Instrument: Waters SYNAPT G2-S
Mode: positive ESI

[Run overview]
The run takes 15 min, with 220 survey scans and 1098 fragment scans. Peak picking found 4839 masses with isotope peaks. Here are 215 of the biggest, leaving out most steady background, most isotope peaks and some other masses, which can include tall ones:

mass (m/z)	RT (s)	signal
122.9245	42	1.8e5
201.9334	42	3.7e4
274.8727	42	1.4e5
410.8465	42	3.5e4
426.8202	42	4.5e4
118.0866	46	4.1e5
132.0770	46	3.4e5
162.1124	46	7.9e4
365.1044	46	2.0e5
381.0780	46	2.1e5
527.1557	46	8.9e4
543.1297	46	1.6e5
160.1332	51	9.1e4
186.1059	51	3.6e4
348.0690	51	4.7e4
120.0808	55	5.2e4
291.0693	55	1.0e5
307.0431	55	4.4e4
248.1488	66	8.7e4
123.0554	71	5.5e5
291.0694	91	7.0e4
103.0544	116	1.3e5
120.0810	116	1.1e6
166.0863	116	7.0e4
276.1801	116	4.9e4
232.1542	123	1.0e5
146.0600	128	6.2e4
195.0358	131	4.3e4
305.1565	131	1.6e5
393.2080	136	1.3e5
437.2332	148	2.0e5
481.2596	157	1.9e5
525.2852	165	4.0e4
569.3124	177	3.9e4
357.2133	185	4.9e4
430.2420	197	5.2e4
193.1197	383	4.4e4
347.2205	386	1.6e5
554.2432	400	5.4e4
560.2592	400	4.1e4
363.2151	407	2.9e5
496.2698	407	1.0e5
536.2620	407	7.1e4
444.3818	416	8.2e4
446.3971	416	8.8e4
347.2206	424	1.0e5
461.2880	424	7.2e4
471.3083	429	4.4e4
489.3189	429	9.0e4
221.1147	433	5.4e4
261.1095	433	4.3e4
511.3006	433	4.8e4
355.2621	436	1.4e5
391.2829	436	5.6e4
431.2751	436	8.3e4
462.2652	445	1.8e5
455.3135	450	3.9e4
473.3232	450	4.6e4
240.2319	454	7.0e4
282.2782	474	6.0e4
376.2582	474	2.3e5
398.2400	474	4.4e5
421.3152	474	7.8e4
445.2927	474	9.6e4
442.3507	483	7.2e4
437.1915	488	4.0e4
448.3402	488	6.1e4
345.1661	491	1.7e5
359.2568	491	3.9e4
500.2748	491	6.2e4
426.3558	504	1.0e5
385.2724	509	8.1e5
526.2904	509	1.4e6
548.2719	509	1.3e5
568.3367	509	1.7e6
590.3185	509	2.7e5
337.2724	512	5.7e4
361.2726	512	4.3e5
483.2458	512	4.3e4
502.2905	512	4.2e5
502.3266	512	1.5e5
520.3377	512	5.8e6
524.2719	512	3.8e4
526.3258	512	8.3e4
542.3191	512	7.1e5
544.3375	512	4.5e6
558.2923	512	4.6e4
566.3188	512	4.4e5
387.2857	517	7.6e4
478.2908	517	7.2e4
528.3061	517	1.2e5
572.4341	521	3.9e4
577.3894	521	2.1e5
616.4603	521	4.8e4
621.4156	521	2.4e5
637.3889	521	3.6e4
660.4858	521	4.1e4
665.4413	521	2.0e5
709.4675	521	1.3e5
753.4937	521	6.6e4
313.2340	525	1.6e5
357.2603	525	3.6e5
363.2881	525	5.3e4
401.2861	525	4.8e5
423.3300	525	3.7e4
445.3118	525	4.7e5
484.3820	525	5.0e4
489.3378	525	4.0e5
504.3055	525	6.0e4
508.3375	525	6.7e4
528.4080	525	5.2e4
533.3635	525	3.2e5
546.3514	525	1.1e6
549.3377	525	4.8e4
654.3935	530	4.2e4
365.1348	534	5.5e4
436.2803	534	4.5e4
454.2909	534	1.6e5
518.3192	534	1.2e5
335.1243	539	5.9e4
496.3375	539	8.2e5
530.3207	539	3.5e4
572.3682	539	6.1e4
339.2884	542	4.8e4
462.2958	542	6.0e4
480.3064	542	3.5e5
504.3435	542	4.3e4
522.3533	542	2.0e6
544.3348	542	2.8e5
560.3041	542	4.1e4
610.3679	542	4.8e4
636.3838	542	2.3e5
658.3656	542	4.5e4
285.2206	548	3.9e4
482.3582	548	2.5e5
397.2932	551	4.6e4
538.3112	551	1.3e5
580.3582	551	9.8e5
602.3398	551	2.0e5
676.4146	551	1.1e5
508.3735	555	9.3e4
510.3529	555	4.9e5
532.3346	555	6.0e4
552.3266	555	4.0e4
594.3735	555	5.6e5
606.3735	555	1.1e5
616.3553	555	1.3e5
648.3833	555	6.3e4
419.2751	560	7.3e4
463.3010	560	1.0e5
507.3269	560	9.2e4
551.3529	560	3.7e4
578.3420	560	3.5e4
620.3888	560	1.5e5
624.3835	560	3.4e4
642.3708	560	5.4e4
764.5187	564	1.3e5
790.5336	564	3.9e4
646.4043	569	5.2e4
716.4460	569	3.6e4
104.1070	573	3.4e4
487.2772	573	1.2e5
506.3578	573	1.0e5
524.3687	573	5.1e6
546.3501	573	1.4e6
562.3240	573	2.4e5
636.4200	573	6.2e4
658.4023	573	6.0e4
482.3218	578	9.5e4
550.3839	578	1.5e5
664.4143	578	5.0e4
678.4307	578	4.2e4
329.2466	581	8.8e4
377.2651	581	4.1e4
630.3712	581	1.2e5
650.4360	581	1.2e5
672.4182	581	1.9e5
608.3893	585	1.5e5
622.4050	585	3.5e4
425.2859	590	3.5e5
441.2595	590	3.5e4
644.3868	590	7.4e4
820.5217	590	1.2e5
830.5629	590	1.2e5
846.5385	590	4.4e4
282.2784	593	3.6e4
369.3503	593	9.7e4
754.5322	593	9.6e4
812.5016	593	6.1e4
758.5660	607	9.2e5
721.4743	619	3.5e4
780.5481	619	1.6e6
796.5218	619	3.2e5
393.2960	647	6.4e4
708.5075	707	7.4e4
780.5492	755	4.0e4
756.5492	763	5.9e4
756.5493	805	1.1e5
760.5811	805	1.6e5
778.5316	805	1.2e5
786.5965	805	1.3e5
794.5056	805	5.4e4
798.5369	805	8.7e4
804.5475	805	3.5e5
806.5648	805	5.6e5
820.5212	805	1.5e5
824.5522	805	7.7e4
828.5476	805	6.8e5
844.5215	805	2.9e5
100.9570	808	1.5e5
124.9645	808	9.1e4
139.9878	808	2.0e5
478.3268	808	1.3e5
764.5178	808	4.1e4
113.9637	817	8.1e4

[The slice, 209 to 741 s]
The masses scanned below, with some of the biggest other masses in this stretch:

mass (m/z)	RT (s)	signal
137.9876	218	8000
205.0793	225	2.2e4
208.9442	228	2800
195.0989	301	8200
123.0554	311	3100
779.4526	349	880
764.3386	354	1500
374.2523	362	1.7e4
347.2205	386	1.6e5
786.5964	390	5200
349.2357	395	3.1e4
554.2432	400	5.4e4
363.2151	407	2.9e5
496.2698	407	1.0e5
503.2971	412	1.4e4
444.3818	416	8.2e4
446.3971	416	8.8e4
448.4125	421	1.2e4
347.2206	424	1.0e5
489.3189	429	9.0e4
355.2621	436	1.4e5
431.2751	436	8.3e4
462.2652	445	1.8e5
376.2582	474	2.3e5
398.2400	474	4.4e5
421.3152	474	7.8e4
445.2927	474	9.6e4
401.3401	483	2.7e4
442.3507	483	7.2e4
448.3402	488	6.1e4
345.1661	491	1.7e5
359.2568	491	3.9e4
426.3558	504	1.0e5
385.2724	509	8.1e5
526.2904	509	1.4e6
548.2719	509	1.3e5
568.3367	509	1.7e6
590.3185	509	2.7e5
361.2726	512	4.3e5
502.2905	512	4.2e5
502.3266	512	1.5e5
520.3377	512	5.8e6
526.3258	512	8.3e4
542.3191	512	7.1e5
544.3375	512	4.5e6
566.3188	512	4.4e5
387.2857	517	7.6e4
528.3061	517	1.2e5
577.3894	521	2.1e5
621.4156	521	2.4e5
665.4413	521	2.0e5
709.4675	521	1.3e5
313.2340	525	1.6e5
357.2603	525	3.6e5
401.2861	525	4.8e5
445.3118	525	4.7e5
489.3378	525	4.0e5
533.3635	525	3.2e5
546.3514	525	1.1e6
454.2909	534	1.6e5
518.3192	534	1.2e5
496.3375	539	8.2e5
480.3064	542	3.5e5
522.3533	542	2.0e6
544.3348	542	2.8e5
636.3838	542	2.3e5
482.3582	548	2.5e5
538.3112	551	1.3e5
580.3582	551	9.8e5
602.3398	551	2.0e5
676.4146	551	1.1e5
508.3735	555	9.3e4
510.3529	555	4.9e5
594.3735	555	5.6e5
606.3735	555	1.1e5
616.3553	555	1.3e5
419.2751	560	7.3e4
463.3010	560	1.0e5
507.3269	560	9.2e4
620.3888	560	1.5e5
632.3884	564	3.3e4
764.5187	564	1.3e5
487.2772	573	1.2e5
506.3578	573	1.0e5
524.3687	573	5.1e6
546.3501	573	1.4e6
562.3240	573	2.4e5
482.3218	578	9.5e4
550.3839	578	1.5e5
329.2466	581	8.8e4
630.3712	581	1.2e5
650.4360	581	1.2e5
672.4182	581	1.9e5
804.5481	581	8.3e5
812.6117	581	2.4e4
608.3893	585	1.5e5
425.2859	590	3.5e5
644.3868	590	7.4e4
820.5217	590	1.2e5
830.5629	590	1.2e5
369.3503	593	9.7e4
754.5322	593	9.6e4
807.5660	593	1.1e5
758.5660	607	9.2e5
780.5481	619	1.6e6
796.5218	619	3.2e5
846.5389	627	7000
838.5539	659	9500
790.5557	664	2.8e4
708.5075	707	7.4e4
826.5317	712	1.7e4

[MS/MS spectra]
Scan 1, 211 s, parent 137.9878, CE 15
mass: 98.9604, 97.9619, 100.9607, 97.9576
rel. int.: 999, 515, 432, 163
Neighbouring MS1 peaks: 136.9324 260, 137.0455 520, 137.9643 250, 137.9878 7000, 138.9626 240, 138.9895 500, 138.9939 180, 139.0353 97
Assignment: Likely inorganic or metal-containing ion. This scan alone may not settle the call.

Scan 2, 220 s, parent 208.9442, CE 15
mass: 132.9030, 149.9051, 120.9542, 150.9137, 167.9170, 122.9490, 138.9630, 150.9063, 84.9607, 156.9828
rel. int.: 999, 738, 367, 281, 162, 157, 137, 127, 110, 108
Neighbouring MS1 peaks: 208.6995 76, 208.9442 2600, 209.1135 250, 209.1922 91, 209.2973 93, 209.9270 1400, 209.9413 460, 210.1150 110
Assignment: Likely inorganic or metal-containing ion.

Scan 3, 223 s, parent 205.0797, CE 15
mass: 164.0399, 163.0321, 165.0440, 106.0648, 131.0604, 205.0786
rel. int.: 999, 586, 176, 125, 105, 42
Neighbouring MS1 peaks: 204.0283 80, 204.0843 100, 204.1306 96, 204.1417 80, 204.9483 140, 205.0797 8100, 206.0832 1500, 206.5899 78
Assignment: Ion C11H13N2S+, likely [M+H]+ of C11H12N2S; structure open.
Candidates for C11H12N2S [M+H]+, with the chance of each: 6-methyl-2-prop-2-enylsulfanyl-1H-benzimidazole, C=CCSc1nc2ccc(C)cc2[nH]1 (38%) | 4-methyl-2-prop-2-enylsulfanyl-1H-benzimidazole, C=CCSc1nc2c(C)cccc2[nH]1 (4%) | not listed (58%)
Fragment ions: m/z 106.0648 C7H8N+ | m/z 131.0604 C8H7N2+ | m/z 163.0321 C8H7N2S+ | m/z 164.0399 C8H8N2S+• | m/z 205.0786 C11H13N2S+ precursor

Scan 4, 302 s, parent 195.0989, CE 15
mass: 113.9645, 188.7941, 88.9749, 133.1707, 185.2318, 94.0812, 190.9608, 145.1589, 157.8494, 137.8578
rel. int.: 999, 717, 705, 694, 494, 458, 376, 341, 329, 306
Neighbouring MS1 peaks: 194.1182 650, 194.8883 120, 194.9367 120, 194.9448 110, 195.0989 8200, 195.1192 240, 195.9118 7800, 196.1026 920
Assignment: No formula scored well. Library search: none.

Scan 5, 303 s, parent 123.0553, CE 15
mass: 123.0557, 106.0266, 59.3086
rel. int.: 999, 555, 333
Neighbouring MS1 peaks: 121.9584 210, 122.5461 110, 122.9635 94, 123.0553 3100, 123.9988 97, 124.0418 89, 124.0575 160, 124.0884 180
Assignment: The ion is C6H7N2O+. This scan alone may not settle the call.

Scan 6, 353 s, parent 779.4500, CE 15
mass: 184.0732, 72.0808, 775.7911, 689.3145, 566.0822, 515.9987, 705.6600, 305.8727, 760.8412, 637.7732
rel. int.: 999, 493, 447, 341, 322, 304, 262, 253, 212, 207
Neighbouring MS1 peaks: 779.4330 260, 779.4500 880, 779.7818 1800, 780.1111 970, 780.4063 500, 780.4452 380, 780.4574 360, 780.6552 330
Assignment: No formula scored well. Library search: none. The spectrum may be mixed.

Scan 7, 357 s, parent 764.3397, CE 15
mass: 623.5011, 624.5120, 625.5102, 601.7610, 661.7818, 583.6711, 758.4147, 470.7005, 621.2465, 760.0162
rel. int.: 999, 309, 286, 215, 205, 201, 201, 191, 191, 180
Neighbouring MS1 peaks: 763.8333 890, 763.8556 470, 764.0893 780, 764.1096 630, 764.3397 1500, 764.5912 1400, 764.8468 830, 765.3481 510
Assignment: No formula scored well. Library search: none. The spectrum may be mixed.

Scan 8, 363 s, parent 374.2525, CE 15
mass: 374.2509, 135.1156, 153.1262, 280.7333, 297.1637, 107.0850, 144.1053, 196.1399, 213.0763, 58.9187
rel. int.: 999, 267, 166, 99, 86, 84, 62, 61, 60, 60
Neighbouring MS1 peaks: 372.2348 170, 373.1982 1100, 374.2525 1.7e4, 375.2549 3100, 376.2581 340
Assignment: No formula scored well. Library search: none.

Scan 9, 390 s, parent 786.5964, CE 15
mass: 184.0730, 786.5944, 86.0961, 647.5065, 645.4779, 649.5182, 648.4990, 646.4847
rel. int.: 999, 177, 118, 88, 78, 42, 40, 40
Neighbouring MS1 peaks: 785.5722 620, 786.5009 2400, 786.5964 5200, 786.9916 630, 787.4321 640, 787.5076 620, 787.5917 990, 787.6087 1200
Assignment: The ion is C44H85NO8P+. Class: Glycerophospholipids. This scan alone may not settle the call. The spectrum may be mixed.
Fragment ions: m/z 86.0961 C5H12N+ | m/z 184.0730 C5H15NO4P+ | m/z 646.4847 C35H69NO7P+ | m/z 648.4990 C35H71NO7P+ | m/z 786.5944 C44H85NO8P+ precursor

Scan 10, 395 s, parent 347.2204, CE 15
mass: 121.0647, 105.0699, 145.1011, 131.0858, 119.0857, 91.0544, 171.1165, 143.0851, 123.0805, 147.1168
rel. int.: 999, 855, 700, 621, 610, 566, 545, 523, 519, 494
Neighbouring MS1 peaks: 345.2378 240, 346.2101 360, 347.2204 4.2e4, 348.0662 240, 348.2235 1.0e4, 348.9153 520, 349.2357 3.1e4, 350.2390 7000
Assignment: C21H30O4, [M+H]+: Corticosterone or an isomer (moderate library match). CC12CCC(=O)C=C1CCC1C2C(O)CC2(C)C(C(=O)CO)CCC12.
Fragment ions: m/z 91.0544 C7H7+ | m/z 105.0699 C8H9+ | m/z 119.0857 C9H11+ | m/z 121.0647 C8H9O+ | m/z 123.0805 C8H11O+ | m/z 131.0858 C10H11+ | m/z 143.0851 C11H11+ | m/z 145.1011 C11H13+ | m/z 147.1168 C11H15+ | m/z 171.1165 C13H15+

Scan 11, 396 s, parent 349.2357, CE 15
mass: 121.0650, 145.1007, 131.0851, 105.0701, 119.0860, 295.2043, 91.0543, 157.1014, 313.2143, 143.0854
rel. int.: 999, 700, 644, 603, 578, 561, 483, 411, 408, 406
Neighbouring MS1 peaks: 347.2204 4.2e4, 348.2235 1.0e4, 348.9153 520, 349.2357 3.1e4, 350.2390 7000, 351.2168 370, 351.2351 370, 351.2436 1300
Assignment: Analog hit: Hydrocortisone | CC12CCC(=O)C=C1CCC1C2C(O)CC2(C)C1CCC2(O)C(=O)CO | [M+H]+ | delta -13.9793 | +H2 -O. That gives C21H32O4 ([M+H]+). Most simply a carbonyl reduced to CH2, position undetermined. The scaffold is a hypothesis.
Fragment ions: m/z 91.0543 C7H7+ | m/z 105.0701 C8H9+ | m/z 119.0860 C9H11+ | m/z 121.0650 C8H9O+ | m/z 131.0851 C10H11+ | m/z 143.0854 C11H11+ | m/z 145.1007 C11H13+ | m/z 157.1014 C12H13+

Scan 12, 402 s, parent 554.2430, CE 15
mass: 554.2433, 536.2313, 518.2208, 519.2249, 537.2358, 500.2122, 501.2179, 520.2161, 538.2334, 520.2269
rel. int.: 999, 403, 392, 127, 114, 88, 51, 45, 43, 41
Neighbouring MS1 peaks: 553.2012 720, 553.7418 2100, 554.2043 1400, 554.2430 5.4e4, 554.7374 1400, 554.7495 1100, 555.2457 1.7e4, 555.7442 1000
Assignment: Best formula C26H29F2N9O3 as [M+H]+; not identified further.
Fragment ions: m/z 500.2122 C26H24F2N9+ | m/z 518.2208 C26H26F2N9O+ | m/z 520.2161 C26H26F2N8O2+• | m/z 536.2313 C26H28F2N9O2+ | m/z 554.2433 C26H30F2N9O3+ precursor

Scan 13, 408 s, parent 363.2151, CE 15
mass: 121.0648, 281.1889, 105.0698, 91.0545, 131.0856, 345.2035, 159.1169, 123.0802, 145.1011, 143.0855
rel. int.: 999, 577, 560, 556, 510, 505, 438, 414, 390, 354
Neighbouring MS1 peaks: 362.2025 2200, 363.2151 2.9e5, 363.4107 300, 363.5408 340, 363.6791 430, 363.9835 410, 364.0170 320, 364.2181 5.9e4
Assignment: Ion C21H31O5+, likely [M+H]+ of C21H30O5; structure open. Class: Steroids and steroid derivatives.
Candidates for C21H30O5 [M+H]+, with the chance of each: Hydrocortisone, CC12CCC(=O)C=C1CCC1C2C(O)CC2(C)C1CCC2(O)C(=O)CO (13%) | 6-Hydroxycorticosterone, CC12CCC(=O)C=C1C(O)CC1C2C(O)CC2(C)C(C(=O)CO)CCC12 (7%) | CC12CCC(=O)C=C1CCC1C2C(O)CC2(C=O)C(C(O)CO)CCC12 (6%) | CC12CCC(=O)C=C1CCC1C2C(O)CC2(C)C(C(=O)C(O)O)CCC12 (5%) | not listed (69%)
Fragment ions: m/z 91.0545 C7H7+ | m/z 105.0698 C8H9+ | m/z 121.0648 C8H9O+ | m/z 123.0802 C8H11O+ | m/z 131.0856 C10H11+ | m/z 143.0855 C11H11+ | m/z 145.1011 C11H13+ | m/z 159.1169 C12H15+

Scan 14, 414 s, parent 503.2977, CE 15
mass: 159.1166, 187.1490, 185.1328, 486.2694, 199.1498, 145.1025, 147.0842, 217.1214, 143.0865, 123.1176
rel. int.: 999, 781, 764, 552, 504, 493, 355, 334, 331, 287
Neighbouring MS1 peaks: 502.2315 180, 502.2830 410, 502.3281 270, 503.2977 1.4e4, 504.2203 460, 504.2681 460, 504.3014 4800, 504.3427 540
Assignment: Tentative composition C29H43O7+. This scan alone may not settle the call.

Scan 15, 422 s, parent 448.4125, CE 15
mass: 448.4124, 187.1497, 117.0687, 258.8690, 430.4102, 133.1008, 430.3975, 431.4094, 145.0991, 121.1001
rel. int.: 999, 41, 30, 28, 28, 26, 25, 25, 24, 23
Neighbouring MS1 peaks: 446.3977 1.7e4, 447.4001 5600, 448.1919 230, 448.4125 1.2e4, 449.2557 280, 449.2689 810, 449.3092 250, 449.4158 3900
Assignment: No formula scored well. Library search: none.

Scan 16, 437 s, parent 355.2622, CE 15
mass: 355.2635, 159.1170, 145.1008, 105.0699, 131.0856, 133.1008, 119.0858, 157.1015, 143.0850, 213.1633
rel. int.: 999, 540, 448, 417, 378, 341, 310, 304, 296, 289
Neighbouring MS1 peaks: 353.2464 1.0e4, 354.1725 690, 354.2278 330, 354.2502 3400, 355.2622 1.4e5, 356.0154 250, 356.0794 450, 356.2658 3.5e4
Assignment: The ion is C24H35O2+. Class: Steroids and steroid derivatives.
Fragment ions: m/z 105.0699 C8H9+ | m/z 119.0858 C9H11+ | m/z 131.0856 C10H11+ | m/z 133.1008 C10H13+ | m/z 143.0850 C11H11+ | m/z 145.1008 C11H13+ | m/z 157.1015 C12H13+ | m/z 159.1170 C12H15+ | m/z 213.1633 C16H21+ | m/z 355.2635 C24H35O2+ precursor

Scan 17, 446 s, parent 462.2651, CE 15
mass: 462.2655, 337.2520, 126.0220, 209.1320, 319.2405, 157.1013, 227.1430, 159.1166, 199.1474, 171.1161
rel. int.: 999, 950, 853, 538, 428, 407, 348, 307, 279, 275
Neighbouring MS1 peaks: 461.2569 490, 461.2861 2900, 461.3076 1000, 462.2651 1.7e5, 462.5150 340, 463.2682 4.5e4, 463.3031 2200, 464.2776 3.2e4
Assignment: Tentative composition C26H40NO4S+.
Fragment ions: m/z 126.0220 C2H8NO3S+ | m/z 157.1013 C12H13+ | m/z 159.1166 C12H15+ | m/z 171.1161 C13H15+ | m/z 209.1320 C16H17+ | m/z 227.1430 C16H19O+ | m/z 337.2520 C24H33O+ | m/z 462.2655 C26H40NO4S+ precursor

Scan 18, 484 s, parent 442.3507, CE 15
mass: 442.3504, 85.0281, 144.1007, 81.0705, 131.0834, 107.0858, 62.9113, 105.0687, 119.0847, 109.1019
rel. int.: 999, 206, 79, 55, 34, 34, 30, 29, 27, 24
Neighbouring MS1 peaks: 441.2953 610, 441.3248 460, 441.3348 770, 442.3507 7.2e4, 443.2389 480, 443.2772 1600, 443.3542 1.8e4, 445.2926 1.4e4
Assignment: Level 3: CAR 18:1;O | C25H47NO5 | [M+H]+.
Fragment ions: m/z 81.0705 C6H9+ | m/z 85.0281 C4H5O2+ | m/z 107.0858 C8H11+ | m/z 109.1019 C8H13+ | m/z 442.3504 C25H48NO5+ precursor

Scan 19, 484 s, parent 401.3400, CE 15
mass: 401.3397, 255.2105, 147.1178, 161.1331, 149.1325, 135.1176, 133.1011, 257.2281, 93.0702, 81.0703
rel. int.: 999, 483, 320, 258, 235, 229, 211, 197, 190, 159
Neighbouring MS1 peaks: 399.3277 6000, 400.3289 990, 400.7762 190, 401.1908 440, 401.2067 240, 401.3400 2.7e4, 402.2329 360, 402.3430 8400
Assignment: The ion is C27H45O2+.
Fragment ions: m/z 81.0703 C6H9+ | m/z 93.0702 C7H9+ | m/z 133.1011 C10H13+ | m/z 135.1176 C10H15+ | m/z 147.1178 C11H15+ | m/z 149.1325 C11H17+ | m/z 161.1331 C12H17+ | m/z 255.2105 C19H27+ | m/z 401.3397 C27H45O2+ precursor

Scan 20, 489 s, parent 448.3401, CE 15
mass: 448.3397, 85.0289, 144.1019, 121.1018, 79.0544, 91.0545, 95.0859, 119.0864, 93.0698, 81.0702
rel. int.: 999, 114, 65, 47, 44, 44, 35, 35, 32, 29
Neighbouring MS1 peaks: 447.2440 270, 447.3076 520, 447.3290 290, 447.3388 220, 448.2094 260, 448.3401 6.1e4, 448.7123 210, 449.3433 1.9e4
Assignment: Level 3: C27H45NO4 | [M+H]+ | CAR 20:4 or isomer.
Fragment ions: m/z 79.0544 C6H7+ | m/z 81.0702 C6H9+ | m/z 85.0289 C4H5O2+ | m/z 91.0545 C7H7+ | m/z 93.0698 C7H9+ | m/z 95.0859 C7H11+ | m/z 119.0864 C9H11+ | m/z 121.1018 C9H13+ | m/z 144.1019 C7H14NO2+ | m/z 448.3397 C27H46NO4+ precursor

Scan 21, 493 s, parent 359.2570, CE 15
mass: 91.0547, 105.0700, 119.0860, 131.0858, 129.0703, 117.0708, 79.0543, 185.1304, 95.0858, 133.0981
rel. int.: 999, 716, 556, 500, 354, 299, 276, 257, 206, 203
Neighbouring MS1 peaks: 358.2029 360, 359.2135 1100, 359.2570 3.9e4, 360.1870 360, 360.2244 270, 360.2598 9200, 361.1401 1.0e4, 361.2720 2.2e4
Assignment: Tentative composition C23H35O3+.
Fragment ions: m/z 79.0543 C6H7+ | m/z 91.0547 C7H7+ | m/z 95.0858 C7H11+ | m/z 105.0700 C8H9+ | m/z 117.0708 C9H9+ | m/z 119.0860 C9H11+ | m/z 129.0703 C10H9+ | m/z 131.0858 C10H11+

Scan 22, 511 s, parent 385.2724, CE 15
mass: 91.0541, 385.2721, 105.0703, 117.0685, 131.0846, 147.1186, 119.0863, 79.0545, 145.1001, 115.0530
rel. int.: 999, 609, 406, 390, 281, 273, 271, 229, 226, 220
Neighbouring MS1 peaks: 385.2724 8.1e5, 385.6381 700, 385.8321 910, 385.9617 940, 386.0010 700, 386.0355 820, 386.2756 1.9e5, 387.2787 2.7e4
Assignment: The ion is C25H37O3+. Possibly formed in the source.
Fragment ions: m/z 79.0545 C6H7+ | m/z 91.0541 C7H7+ | m/z 105.0703 C8H9+ | m/z 119.0863 C9H11+ | m/z 385.2721 C25H37O3+ precursor

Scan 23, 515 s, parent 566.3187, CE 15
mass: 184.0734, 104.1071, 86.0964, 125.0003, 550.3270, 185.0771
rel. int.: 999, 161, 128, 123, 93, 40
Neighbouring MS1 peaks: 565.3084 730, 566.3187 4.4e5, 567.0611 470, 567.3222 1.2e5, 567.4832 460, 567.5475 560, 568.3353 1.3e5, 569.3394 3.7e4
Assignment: The ion is C28H50NNaO7P+. Class: Glycerophospholipids. Another ion of the same compound would help confirm this.
Fragment ions: m/z 86.0964 C5H12N+ | m/z 104.1071 C5H14NO+

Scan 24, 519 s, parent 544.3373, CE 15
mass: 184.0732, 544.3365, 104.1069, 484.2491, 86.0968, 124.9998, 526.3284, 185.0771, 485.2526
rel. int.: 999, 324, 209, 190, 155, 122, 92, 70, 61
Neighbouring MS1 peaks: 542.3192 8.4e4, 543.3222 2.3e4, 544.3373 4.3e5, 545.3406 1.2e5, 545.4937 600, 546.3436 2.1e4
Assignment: Fragments are those of a lysophosphatidylcholine. Mass fits LPC 20:4, C28H50NO7P, as [M+H]+. Double-bond position and branching are not determined.
Fragment ions: m/z 86.0968 C5H12N+ | m/z 104.1069 C5H14NO+ | m/z 124.9998 C2H6O4P+ | m/z 184.0732 C5H15NO4P+ | m/z 526.3284 C28H49NO6P+ | m/z 544.3365 C28H51NO7P+ precursor

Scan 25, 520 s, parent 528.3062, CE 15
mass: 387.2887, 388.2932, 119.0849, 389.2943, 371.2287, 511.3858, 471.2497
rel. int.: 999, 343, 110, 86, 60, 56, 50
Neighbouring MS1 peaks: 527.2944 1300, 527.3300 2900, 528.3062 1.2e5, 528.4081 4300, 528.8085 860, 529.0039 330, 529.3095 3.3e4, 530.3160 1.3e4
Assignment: [M+H]+ of LPE 22:5, C27H46NO7P (rule-based lipid annotation).
Fragment ions: m/z 119.0849 C9H11+ | m/z 387.2887 C25H39O3+ | m/z 471.2497 C24H40O7P+

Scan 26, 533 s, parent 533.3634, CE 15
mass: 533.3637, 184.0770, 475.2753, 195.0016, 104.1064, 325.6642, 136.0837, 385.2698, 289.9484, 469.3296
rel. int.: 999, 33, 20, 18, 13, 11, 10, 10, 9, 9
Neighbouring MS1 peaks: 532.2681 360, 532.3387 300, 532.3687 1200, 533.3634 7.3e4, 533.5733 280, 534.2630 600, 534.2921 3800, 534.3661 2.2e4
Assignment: No formula scored well. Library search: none.

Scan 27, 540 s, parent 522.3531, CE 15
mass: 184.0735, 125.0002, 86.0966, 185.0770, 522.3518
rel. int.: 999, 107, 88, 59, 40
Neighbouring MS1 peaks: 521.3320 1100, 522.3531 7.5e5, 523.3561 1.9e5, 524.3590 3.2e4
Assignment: The ion is C26H53NO7P+.
Fragment ions: m/z 86.0966 C5H12N+ | m/z 125.0002 C2H6O4P+ | m/z 184.0735 C5H15NO4P+ | m/z 522.3518 C26H53NO7P+ precursor

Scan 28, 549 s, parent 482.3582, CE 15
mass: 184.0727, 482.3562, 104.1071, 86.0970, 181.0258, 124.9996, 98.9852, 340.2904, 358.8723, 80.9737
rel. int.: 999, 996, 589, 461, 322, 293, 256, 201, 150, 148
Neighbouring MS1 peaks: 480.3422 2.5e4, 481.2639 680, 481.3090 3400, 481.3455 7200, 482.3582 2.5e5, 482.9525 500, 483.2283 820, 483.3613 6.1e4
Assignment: Candidate ion formulas, none certain: C24H53NO6P+, score 0.52. Top candidate: [M+H]+ of C24H52NO6P. Under C24H53NO6P+: assigned product ions: 184.0727 C5H15NO4P+, 181.0258 C5H10O5P+, 124.9996 C2H6O4P+, 104.1071 C5H14NO+, 98.9852 H4O4P+, 86.0970 C5H12N+, 80.9737 H2O3P+. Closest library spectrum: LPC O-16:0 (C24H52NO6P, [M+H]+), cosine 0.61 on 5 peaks; too weak to name it.

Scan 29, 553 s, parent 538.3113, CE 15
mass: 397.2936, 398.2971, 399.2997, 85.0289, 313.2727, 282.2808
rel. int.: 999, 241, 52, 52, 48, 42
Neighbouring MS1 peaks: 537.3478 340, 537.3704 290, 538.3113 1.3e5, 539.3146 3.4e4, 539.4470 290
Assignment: The ion is C25H49NO9P+.
Fragment ions: m/z 85.0289 C4H5O2+ | m/z 282.2808 C18H36NO+ | m/z 313.2727 C19H37O3+ | m/z 397.2936 C23H41O5+

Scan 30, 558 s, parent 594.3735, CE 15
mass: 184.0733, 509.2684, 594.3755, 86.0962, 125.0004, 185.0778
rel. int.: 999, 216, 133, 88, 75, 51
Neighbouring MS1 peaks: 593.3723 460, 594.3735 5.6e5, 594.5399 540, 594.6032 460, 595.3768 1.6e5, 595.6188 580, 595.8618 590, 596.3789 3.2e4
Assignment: Tentatively the lipid PC 21:1;O (C29H56NO9P, [M+H]+).
Fragment ions: m/z 86.0962 C5H12N+ | m/z 125.0004 C2H6O4P+ | m/z 184.0733 C5H15NO4P+ | m/z 594.3755 C29H57NO9P+ precursor

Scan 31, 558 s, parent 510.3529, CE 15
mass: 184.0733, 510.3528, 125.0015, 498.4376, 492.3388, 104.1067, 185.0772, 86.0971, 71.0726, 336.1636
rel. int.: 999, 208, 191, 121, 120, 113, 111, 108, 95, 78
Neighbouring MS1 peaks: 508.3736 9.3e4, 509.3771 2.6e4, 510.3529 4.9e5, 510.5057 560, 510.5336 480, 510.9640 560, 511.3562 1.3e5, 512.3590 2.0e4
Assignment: Fragments are those of a lysophosphatidylcholine. Mass fits LPC 17:0, C25H52NO7P, as [M+H]+.
Fragment ions: m/z 86.0971 C5H12N+ | m/z 104.1067 C5H14NO+ | m/z 184.0733 C5H15NO4P+ | m/z 510.3528 C25H53NO7P+ precursor

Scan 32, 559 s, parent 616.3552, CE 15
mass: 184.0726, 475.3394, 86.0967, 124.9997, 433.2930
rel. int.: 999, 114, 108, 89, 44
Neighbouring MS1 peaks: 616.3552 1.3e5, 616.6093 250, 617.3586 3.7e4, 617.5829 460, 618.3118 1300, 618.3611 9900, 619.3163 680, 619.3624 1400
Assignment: Comes out with scan 30, and together they fit one molecule, C29H56NO9P, as [M+H]+ there and [M+Na]+ here. That would make the ion C29H56NNaO9P+.
Fragment ions: m/z 86.0967 C5H12N+ | m/z 433.2930 C24H42NaO5+ | m/z 475.3394 C27H48NaO5+

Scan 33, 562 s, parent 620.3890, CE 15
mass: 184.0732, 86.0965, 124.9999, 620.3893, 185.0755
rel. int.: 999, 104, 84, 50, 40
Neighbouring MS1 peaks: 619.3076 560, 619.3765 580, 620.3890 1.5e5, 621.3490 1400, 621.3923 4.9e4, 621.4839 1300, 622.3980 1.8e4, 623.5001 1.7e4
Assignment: The ion is C31H59NO9P+.
Fragment ions: m/z 86.0965 C5H12N+ | m/z 124.9999 C2H6O4P+ | m/z 184.0732 C5H15NO4P+ | m/z 620.3893 C31H59NO9P+ precursor

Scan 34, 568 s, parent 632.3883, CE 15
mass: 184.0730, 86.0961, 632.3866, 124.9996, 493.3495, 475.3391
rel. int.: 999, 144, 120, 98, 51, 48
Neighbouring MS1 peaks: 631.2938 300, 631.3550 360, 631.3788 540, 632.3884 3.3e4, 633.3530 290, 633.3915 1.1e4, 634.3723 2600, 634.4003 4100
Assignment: Tentatively the lipid PC 24:3;O (C32H58NO9P, [M+H]+).
Fragment ions: m/z 86.0961 C5H12N+ | m/z 124.9996 C2H6O4P+ | m/z 184.0730 C5H15NO4P+ | m/z 632.3866 C32H59NO9P+ precursor

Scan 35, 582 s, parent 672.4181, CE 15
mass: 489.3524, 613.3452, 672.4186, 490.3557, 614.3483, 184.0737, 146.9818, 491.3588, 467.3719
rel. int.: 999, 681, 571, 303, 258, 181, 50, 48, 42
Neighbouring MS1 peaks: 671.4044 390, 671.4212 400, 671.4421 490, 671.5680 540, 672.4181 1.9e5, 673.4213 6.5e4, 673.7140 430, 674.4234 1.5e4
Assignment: [M+Na]+ of PC 25:1;O, C33H64NO9P.

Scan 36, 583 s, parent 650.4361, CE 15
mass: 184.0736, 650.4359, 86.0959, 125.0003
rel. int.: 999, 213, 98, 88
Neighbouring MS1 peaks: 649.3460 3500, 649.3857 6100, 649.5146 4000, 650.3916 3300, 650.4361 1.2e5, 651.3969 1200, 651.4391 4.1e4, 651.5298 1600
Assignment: Comes out with scan 35, and the two masses fit one molecule, C33H64NO9P, as [M+Na]+ there and [M+H]+ here. Going by this scan only: Tentatively the lipid PC 25:1;O (C33H65NO9P, [M]+).
Fragment ions: m/z 86.0959 C5H12N+ | m/z 125.0003 C2H6O4P+ | m/z 184.0736 C5H15NO4P+ | m/z 650.4359 C33H65NO9P+ precursor

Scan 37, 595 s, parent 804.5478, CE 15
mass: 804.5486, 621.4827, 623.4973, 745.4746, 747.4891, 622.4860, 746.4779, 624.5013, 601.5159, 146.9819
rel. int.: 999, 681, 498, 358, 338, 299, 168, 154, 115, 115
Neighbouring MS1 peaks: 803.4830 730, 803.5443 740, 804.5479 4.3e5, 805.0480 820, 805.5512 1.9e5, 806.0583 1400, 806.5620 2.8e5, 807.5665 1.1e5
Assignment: Tentatively the lipid PC 36:4 (C44H80NO8P, [M+Na]+).
Fragment ions: m/z 146.9819 C2H5NaO4P+ | m/z 601.5159 C37H70NaO4+ | m/z 804.5486 C44H80NNaO8P+ precursor

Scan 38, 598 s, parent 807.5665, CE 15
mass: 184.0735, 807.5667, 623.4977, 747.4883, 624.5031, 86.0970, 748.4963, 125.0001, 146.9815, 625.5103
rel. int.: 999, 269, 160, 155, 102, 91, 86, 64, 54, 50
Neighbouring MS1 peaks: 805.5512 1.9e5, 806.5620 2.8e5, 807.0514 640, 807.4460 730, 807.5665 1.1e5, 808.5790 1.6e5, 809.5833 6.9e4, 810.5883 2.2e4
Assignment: Probably PC 38:6, C46H80NO8P, as [M+H]+. What was isolated is the M+1 isotope of that ion.

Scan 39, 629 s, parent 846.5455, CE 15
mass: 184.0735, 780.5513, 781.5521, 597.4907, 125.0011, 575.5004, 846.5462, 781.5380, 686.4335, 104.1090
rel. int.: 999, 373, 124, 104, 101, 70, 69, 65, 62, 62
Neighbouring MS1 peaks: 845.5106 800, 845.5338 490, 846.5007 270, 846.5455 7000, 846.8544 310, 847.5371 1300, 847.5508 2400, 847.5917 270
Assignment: Tentative composition C44H81NO12P+.
Fragment ions: m/z 184.0735 C5H15NO4P+ | m/z 846.5462 C44H81NO12P+ precursor

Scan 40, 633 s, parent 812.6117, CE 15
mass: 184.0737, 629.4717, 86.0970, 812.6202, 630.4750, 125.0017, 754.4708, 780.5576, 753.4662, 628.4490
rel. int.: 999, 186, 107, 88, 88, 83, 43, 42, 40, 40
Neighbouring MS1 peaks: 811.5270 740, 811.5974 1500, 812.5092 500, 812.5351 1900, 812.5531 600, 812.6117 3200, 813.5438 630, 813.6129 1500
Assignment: Ion C46H87NO8P+, likely [M+H]+ of C46H86NO8P; structure open. The spectrum may be mixed.
Fragment ions: m/z 86.0970 C5H12N+ | m/z 184.0737 C5H15NO4P+ | m/z 812.6202 C46H87NO8P+ precursor

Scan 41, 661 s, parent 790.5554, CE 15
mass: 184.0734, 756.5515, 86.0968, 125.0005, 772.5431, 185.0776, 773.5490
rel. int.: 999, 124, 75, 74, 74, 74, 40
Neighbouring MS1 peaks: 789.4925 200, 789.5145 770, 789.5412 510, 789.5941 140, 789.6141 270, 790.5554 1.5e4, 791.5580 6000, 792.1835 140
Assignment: Ion C42H81NO10P+, likely [M+H]+ of C42H80NO10P; structure open. Class: Glycerophospholipids.
Fragment ions: m/z 86.0968 C5H12N+ | m/z 125.0005 C2H6O4P+ | m/z 184.0734 C5H15NO4P+

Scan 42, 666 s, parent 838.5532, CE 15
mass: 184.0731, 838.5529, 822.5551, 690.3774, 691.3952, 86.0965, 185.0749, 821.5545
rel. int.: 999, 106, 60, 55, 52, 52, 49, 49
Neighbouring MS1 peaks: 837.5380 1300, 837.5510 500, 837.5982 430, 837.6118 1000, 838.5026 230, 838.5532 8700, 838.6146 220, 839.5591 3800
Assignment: [M]+ of C46H81NO10P; a weak lead is PC(MonoMe(11,3)/MonoMe(11,3)), CCCc1cc(C)c(CCCCCCCCCCC(=O)OCC(COP(=O)(O)OCC[N+](C)(C)C)OC(=O)CCCCCCCCCCc2oc(CCC)cc2C)o1 or something close to it.
Fragment ions: m/z 86.0965 C5H12N+ | m/z 184.0731 C5H15NO4P+ | m/z 838.5529 C46H81NO10P+ precursor

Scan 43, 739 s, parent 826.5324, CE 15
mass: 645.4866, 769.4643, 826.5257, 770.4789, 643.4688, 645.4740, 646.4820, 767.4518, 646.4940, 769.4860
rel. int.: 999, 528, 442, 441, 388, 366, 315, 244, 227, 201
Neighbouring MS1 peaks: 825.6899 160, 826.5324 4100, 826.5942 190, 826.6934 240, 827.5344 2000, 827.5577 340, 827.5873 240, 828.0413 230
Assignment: Ion C46H78NNaO8P+, likely [M+Na]+ of C46H78NO8P; structure open. This scan alone may not settle the call.
Fragment ions: m/z 769.4643 C42H69NNaO8P+•

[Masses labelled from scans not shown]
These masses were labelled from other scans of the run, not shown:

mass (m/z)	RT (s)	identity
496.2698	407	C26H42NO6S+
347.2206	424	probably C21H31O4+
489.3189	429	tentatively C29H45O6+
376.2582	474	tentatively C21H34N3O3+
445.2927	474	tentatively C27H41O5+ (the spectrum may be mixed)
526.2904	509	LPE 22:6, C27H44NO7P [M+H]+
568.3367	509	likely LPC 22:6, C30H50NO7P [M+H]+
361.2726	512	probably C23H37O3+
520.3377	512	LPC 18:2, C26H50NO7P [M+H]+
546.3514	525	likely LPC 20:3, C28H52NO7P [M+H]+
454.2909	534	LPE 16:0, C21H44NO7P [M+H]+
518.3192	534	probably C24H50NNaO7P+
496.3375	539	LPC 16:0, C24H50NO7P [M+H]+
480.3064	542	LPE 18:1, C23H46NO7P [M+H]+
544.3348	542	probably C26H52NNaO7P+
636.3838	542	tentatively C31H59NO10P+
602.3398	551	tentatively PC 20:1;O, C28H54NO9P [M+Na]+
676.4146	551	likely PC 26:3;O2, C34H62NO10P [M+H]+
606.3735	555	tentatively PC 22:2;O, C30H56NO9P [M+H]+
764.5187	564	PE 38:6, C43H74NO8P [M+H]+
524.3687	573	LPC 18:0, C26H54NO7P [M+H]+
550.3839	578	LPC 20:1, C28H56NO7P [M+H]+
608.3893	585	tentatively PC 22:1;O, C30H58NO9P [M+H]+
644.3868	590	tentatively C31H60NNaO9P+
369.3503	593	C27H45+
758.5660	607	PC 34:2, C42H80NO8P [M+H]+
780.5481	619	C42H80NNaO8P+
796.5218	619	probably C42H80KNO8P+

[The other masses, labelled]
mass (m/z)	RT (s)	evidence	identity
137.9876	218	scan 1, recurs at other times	probably an inorganic or metal-containing ion (perhaps background, or a peak's tail)
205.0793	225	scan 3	probably C11H12N2S [M+H]+
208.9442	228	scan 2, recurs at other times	probably an inorganic or metal-containing ion (perhaps background, or a peak's tail)
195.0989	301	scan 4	unknown
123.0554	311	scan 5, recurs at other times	probably C6H7N2O+ (perhaps background, or a peak's tail)
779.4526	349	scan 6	unknown
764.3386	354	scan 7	unknown
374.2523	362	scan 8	unknown
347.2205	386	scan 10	tentatively Corticosterone or an isomer, C21H30O4 [M+H]+
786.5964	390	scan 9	probably C44H85NO8P+ (the spectrum may be mixed)
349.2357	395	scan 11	probably C21H32O4 [M+H]+
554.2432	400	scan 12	probably C26H29F2N9O3 [M+H]+
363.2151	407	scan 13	probably C21H30O5 [M+H]+
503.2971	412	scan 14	tentatively C29H43O7+
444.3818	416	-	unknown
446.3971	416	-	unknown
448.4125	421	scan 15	unknown
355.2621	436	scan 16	C24H35O2+
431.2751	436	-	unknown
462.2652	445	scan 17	tentatively C26H40NO4S+
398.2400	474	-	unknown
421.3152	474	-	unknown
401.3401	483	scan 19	C27H45O2+
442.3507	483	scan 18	CAR 18:1;O, C25H47NO5 [M+H]+
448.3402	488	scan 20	tentatively CAR 20:4 or an isomer, C27H45NO4 [M+H]+
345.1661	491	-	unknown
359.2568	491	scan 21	tentatively C23H35O3+
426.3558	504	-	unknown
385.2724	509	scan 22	probably C25H37O3+
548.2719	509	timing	probably [M+Na]+ of the molecule that gives 526.2904 (LPE 22:6)
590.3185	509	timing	probably [M+Na]+ of the molecule that gives 568.3367 (likely LPC 22:6)
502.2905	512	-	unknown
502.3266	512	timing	probably [M+H-H2O]+ of the molecule that gives 520.3377 (LPC 18:2)
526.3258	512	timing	probably [M+H-H2O]+ of the molecule that gives 544.3375 (LPC 20:4)
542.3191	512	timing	probably [M+Na]+ of the molecule that gives 520.3377 (LPC 18:2)
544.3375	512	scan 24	LPC 20:4, C28H50NO7P [M+H]+
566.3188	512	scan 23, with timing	probably [M+Na]+ of the molecule that gives 544.3375 (LPC 20:4)
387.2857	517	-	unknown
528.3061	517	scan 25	LPE 22:5, C27H46NO7P [M+H]+
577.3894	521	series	likely a PEG-type polymer or detergent, one of a series with steps of C2H4O
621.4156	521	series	likely a PEG-type polymer or detergent, one of a series with steps of C2H4O
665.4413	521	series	likely a PEG-type polymer or detergent, one of a series with steps of C2H4O
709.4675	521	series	likely a PEG-type polymer or detergent, one of a series with steps of C2H4O
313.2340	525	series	likely a PEG-type polymer or detergent, one of a series with steps of C2H4O
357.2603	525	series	likely a PEG-type polymer or detergent, one of a series with steps of C2H4O
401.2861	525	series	likely a PEG-type polymer or detergent, one of a series with steps of C2H4O
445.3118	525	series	likely a PEG-type polymer or detergent, one of a series with steps of C2H4O
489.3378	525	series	likely a PEG-type polymer or detergent, one of a series with steps of C2H4O
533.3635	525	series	likely a PEG-type polymer or detergent, one of a series with steps of C2H4O
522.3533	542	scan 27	C26H53NO7P+
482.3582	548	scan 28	unknown
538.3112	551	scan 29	C25H49NO9P+
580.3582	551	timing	probably [M+H]+ of the molecule that gives 602.3398 (tentatively PC 20:1;O)
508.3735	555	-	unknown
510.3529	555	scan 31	LPC 17:0, C25H52NO7P [M+H]+
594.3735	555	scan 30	tentatively PC 21:1;O, C29H56NO9P [M+H]+
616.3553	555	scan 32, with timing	probably [M+Na]+ of the molecule that gives 594.3735 (tentatively PC 21:1;O)
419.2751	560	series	likely a PEG-type polymer or detergent, one of a series with steps of C2H4O
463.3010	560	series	likely a PEG-type polymer or detergent, one of a series with steps of C2H4O
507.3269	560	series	likely a PEG-type polymer or detergent, one of a series with steps of C2H4O
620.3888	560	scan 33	C31H59NO9P+
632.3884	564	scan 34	tentatively PC 24:3;O, C32H58NO9P [M+H]+
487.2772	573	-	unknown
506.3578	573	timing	probably [M+H-H2O]+ of the molecule that gives 524.3687 (LPC 18:0)
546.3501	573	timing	probably [M+Na]+ of the molecule that gives 524.3687 (LPC 18:0)
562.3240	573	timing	probably [M+K]+ of the molecule that gives 524.3687 (LPC 18:0)
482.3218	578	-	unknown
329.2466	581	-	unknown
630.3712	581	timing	probably [M+Na]+ of the molecule that gives 608.3893 (tentatively PC 22:1;O)
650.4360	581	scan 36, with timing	tentatively PC 25:1;O, C33H65NO9P [M]+, though it may just be [M+H]+ of the molecule that gives 672.4182 (likely PC 25:1;O)
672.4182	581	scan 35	likely PC 25:1;O, C33H64NO9P [M+Na]+
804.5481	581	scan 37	tentatively PC 36:4, C44H80NO8P [M+Na]+
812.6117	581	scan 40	probably C46H86NO8P [M+H]+ (the spectrum may be mixed)
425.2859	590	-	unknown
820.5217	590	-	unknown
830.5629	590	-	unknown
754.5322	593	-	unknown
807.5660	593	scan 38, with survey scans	probably an isotope peak of 806.5613
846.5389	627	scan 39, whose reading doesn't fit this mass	unknown
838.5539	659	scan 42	tentatively PC(MonoMe(11,3)/MonoMe(11,3)) or an isomer, C46H81NO10P [M]+
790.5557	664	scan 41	probably C42H80NO10P [M+H]+
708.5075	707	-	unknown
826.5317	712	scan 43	probably C46H78NO8P [M+Na]+

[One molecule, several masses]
- At 509 s, 2 masses probably come from one molecule, likely LPC 22:6 (C30H50NO7P): 568.3367 [M+H]+ and 590.3185 [M+Na]+.
- At 509 s, 2 masses probably come from one molecule, LPE 22:6 (C27H44NO7P): 526.2904 [M+H]+ and 548.2719 [M+Na]+.
- At 512 s, 3 masses probably come from one molecule, LPC 20:4 (C28H50NO7P): 544.3375 [M+H]+, 566.3188 [M+Na]+ and 526.3258 [M+H-H2O]+.
- At 512 s, 3 masses probably come from one molecule, LPC 18:2 (C26H50NO7P): 520.3377 [M+H]+, 542.3191 [M+Na]+ and 502.3266 [M+H-H2O]+.
- At 551 s, 2 masses probably come from one molecule, tentatively PC 20:1;O (C28H54NO9P): 602.3398 [M+Na]+ and 580.3582 [M+H]+.
- At 555 s, 2 masses probably come from one molecule, tentatively PC 21:1;O (C29H56NO9P): 594.3735 [M+H]+ and 616.3553 [M+Na]+.
- At 573 s, 4 masses probably come from one molecule, LPC 18:0 (C26H54NO7P): 524.3687 [M+H]+, 546.3501 [M+Na]+, 562.3240 [M+K]+ and 506.3578 [M+H-H2O]+.
- At 585 s, 2 masses probably come from one molecule, tentatively PC 22:1;O (C30H58NO9P): 608.3893 [M+H]+ and 630.3712 [M+Na]+.